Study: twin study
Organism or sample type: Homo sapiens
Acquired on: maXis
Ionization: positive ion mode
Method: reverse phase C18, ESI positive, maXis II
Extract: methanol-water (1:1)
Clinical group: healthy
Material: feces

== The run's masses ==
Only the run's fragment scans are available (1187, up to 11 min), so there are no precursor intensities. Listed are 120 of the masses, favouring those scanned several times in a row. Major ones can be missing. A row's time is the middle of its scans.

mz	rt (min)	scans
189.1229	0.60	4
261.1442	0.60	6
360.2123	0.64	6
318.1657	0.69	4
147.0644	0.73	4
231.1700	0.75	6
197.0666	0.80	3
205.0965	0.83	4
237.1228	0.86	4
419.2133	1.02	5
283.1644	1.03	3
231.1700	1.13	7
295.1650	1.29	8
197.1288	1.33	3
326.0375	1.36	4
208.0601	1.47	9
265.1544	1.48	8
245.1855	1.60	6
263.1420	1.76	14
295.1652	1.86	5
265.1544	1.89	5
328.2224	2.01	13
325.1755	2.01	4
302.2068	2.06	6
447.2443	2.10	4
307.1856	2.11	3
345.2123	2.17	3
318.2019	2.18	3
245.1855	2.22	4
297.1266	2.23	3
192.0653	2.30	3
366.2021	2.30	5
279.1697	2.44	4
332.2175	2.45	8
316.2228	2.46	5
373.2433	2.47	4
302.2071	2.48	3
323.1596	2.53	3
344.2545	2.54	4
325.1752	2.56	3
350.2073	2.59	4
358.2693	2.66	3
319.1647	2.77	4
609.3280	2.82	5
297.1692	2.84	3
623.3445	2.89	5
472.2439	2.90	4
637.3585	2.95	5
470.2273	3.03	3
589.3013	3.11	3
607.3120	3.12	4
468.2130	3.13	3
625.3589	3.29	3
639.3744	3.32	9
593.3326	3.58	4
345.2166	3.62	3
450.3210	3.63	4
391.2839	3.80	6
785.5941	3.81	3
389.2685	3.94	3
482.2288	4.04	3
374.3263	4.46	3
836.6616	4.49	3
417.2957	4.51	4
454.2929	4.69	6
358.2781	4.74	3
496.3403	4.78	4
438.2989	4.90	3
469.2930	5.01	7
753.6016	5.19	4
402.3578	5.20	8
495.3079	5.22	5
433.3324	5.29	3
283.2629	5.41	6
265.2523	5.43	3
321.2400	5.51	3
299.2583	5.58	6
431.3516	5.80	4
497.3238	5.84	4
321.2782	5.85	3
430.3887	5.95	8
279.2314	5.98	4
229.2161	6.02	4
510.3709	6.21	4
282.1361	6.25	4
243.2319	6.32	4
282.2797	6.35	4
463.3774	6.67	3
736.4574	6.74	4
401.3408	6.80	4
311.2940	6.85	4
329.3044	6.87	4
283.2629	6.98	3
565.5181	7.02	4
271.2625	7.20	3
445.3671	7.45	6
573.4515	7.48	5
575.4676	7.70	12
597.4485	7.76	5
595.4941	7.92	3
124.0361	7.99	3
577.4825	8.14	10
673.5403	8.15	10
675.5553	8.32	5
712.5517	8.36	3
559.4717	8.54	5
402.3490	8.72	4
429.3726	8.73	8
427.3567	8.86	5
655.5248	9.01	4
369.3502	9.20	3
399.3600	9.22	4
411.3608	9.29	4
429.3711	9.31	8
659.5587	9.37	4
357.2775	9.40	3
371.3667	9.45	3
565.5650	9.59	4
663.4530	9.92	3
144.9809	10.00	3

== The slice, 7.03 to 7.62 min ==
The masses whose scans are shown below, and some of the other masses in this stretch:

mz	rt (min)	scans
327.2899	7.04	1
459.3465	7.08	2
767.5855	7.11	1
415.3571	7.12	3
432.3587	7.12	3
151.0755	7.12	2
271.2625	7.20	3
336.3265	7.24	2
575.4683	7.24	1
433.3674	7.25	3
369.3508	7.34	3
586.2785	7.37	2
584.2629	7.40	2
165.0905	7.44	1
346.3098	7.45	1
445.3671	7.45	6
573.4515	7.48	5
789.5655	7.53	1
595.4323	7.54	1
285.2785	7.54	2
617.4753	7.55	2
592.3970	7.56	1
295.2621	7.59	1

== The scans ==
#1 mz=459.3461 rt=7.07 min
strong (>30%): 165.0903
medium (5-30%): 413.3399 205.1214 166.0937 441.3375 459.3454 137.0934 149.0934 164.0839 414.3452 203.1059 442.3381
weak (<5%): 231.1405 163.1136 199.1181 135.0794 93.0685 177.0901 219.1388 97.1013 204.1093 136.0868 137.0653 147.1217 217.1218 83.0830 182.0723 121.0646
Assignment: Likely formula C29H46O4 ([M+H]+, ion C29H47O4+). Confidence 0.85. Likely class: Prenol lipids.
Peak assignments: 459.3454 C29H47O4+ (precursor); 441.3375 C29H45O3+ (loss of H2O); 413.3399 C28H45O2+ (loss of CH2O2); 205.1214 C13H17O2+; 203.1059 C13H15O2+; 165.0903 C10H13O2+; 135.0794 C9H11O+

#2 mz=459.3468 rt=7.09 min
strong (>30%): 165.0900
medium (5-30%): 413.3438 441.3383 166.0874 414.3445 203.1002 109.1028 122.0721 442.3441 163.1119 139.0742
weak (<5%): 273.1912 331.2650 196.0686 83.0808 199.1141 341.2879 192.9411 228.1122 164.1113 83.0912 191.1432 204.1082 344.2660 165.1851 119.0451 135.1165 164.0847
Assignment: The ion is C29H47O4+. Confidence 0.99. Likely class: Prenol lipids.
Peak assignments: 165.0900 C10H13O2+; 163.1119 C11H15O+; 139.0742 C8H11O2+

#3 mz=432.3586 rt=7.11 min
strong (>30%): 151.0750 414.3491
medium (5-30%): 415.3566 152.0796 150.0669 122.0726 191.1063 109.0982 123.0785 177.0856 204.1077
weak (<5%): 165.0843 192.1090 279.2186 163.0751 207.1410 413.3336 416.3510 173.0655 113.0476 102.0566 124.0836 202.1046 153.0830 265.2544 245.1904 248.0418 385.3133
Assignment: Ranked ion formulas (unconfirmed): C26H46N3O2+, score 0.83. If right, neutral C26H45N3O2, [M+H]+. Under C26H46N3O2+: peaks explained: 414.3491 C26H44N3O+, 191.1063 C12H15O2+, 151.0750 C9H11O2+. Neutral losses: H2O to 414.3491.

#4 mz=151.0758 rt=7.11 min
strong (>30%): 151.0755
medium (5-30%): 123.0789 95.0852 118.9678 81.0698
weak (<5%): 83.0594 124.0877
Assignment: The ion is C9H11O2+. This scan alone may not settle the call.

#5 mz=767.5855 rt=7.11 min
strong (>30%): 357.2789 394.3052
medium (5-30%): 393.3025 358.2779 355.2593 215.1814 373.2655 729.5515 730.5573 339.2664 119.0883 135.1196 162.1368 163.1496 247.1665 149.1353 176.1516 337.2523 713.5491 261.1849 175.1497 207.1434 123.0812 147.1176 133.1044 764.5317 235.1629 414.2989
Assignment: The ion is C48H79O7+. This scan alone may not settle the call.

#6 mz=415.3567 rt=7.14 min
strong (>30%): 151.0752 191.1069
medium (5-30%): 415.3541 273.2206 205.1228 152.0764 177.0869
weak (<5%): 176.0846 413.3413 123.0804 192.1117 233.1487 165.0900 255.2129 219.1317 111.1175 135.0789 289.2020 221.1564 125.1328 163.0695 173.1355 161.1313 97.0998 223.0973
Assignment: Best ion formula, uncertain: C28H47O2+. Confidence 0.87. Likely class: Prenol lipids.
Peak assignments: 415.3541 C28H47O2+ (precursor); 273.2206 C19H29O+ (loss of C9H18O); 205.1228 C13H17O2+; 191.1069 C12H15O2+; 151.0752 C9H11O2+
Possible structures for C28H46O2 [M+H]+ (probability): CC(C)=CCCC(C)CCCC(C)CCCC1(C)CCc2cc(O)c(C)c(C)c2O1, p=0.28; CC(C)=CCCC(C)CCCC(C)CCCC1(C)CCc2c(C)c(O)cc(C)c2O1, p=0.13; not listed, p=0.59

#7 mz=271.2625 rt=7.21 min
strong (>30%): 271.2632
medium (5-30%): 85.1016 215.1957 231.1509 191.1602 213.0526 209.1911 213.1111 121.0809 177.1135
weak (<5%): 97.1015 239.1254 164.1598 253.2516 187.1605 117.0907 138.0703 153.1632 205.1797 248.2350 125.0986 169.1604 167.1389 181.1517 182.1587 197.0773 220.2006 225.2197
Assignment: The ion is C17H35O2+.

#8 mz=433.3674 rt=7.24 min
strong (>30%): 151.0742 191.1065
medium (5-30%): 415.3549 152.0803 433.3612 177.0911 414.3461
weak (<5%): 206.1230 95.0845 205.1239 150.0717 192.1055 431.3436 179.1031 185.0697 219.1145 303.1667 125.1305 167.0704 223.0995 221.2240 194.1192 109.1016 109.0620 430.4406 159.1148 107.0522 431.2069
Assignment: Likely formula C28H48O3 ([M+H]+, ion C28H49O3+). Confidence 0.93. Likely class: Prenol lipids.
Peak assignments: 433.3612 C28H49O3+ (precursor); 415.3549 C28H47O2+ (loss of H2O); 191.1065 C12H15O2+; 177.0911 C11H13O2+; 151.0742 C9H11O2+

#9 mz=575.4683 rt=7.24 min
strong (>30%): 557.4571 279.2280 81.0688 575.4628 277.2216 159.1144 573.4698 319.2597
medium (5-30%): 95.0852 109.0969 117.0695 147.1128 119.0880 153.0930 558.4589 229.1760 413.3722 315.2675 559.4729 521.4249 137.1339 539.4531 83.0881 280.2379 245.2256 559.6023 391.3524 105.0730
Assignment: Best ion formula, uncertain: C36H63O5+. Some main peaks are unassigned, so the spectrum may be mixed.

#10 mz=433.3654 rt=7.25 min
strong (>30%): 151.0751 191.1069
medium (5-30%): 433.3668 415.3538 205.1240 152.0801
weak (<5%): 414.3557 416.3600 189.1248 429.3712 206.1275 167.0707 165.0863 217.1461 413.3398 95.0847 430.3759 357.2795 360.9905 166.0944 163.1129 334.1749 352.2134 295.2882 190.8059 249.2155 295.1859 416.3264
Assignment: Ranked ion formulas (unconfirmed): C28H49O3+, score 0.87. Under C28H49O3+: fragments: 415.3538 C28H47O2+, 191.1069 C12H15O2+, 151.0751 C9H11O2+. Neutral losses: H2O to 415.3538.

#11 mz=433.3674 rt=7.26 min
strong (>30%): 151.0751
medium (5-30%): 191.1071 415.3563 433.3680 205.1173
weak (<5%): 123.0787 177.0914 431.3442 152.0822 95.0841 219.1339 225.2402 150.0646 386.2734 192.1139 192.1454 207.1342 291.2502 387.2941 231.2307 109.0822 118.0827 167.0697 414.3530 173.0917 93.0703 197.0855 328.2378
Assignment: Likely formula C28H48O3 ([M+H]+, ion C28H49O3+). Confidence 0.92. Likely class: Prenol lipids.
Peak assignments: 433.3680 C28H49O3+ (precursor); 415.3563 C28H47O2+ (loss of H2O); 191.1071 C12H15O2+; 177.0914 C11H13O2+; 151.0751 C9H11O2+

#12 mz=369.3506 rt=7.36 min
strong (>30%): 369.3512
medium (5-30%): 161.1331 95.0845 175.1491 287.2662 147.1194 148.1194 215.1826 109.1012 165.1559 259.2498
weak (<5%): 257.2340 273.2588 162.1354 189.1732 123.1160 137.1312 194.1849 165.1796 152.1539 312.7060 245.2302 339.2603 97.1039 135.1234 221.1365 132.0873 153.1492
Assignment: Best ion formula, uncertain: C27H45+.

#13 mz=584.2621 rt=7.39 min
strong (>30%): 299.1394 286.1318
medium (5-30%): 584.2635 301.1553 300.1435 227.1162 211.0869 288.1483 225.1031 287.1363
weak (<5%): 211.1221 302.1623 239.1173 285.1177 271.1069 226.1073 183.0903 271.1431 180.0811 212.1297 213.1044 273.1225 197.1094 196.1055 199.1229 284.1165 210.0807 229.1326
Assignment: Best ion formula, uncertain: C30H39ClN5O5+. This scan alone may not settle the call. Confidence 0.74.
Peak assignments: 288.1483 C19H18N3+; 225.1031 C13H18ClO+; 211.1221 C14H15N2+

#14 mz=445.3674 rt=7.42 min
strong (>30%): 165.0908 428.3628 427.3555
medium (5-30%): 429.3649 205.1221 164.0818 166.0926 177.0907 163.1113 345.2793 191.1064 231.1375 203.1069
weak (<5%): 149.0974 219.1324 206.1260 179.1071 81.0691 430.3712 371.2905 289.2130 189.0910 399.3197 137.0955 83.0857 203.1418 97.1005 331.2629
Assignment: The ion is C29H49O3+. Confidence 1.00. Likely class: Prenol lipids.
Peak assignments: 428.3628 C29H48O2+•; 427.3555 C29H47O2+ (loss of H2O); 345.2793 C23H37O2+ (loss of C6H12O); 231.1375 C15H19O2+; 205.1221 C13H17O2+; 203.1069 C13H15O2+; 191.1064 C12H15O2+; 177.0907 C11H13O2+; 165.0908 C10H13O2+; 163.1113 C11H15O+

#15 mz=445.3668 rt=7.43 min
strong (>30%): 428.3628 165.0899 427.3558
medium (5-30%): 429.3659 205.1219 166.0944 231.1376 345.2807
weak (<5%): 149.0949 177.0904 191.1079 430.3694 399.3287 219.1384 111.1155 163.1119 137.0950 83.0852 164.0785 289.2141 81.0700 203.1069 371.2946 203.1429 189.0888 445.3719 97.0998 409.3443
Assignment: The ion is C29H49O3+. Confidence 1.00. Likely class: Prenol lipids.
Peak assignments: 428.3628 C29H48O2+•; 427.3558 C29H47O2+ (loss of H2O); 231.1376 C15H19O2+; 205.1219 C13H17O2+; 177.0904 C11H13O2+; 165.0899 C10H13O2+; 149.0949 C10H13O+

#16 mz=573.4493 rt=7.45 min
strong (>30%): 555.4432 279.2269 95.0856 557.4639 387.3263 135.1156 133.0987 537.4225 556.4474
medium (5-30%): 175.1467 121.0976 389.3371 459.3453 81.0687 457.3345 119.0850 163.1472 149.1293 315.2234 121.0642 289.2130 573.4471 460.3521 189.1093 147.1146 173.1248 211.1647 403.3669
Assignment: The ion is C36H61O5+. This scan alone may not settle the call.

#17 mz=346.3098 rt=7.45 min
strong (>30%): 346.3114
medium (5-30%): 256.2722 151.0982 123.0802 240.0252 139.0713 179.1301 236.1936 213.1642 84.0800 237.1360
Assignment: Best ion formula, uncertain: C23H40NO+. This scan alone may not settle the call.

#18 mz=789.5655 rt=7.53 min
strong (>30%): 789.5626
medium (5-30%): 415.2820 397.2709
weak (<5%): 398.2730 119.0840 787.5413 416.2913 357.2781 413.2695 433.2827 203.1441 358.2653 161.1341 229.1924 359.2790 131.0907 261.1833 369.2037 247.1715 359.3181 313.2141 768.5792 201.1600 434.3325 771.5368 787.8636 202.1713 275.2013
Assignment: Best ion formula, uncertain: C48H78NaO7+. This scan alone may not settle the call. Confidence 0.64.
Peak assignments: 789.5626 C48H78NaO7+ (precursor); 416.2913 C26H40O4+•; 413.2695 C26H37O4+; 359.2790 C20H39O5+; 357.2781 C24H37O2+; 275.2013 C18H27O2+

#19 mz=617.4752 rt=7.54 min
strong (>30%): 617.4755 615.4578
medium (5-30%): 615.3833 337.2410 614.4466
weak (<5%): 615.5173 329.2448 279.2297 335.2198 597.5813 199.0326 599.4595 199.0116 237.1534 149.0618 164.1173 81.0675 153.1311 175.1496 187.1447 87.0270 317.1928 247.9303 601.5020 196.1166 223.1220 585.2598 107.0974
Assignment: Best ion formula, uncertain: C36H66NaO6+. This scan alone may not settle the call.

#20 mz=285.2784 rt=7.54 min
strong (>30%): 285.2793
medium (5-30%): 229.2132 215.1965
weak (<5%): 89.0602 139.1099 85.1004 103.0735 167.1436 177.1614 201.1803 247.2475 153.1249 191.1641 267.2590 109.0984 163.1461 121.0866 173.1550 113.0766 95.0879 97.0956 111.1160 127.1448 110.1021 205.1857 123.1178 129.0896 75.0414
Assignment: The ion is C18H37O2+.

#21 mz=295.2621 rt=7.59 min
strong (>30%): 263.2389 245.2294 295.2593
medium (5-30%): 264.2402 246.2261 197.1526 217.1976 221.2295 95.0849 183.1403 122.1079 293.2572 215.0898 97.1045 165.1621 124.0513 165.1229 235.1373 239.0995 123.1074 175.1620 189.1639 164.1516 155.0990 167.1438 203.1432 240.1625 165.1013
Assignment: The ion is C19H35O2+. Some main peaks are unassigned, so the spectrum may be mixed.

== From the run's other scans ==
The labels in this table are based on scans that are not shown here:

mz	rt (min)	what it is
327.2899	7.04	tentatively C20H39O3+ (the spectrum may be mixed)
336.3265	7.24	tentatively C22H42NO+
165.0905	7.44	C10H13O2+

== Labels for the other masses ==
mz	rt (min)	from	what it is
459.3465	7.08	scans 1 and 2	probably C29H46O4 [M+H]+
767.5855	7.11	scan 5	probably C48H79O7+
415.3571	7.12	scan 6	tentatively C28H47O2+
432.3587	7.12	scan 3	unknown
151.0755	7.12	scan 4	probably C9H11O2+
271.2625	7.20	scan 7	probably C17H35O2+
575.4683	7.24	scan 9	tentatively C36H63O5+ (the spectrum may be mixed)
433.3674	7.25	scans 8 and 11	probably C28H48O3 [M+H]+
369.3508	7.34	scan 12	tentatively C27H45+
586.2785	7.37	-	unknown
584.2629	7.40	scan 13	tentatively C30H39ClN5O5+
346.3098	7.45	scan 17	tentatively C23H40NO+
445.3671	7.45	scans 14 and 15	C29H49O3+
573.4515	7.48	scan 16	probably C36H61O5+
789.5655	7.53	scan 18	tentatively C48H78NaO7+
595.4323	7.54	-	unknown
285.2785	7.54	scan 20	probably C18H37O2+
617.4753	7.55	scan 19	tentatively C36H66NaO6+
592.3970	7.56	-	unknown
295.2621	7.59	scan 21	probably C19H35O2+ (the spectrum may be mixed)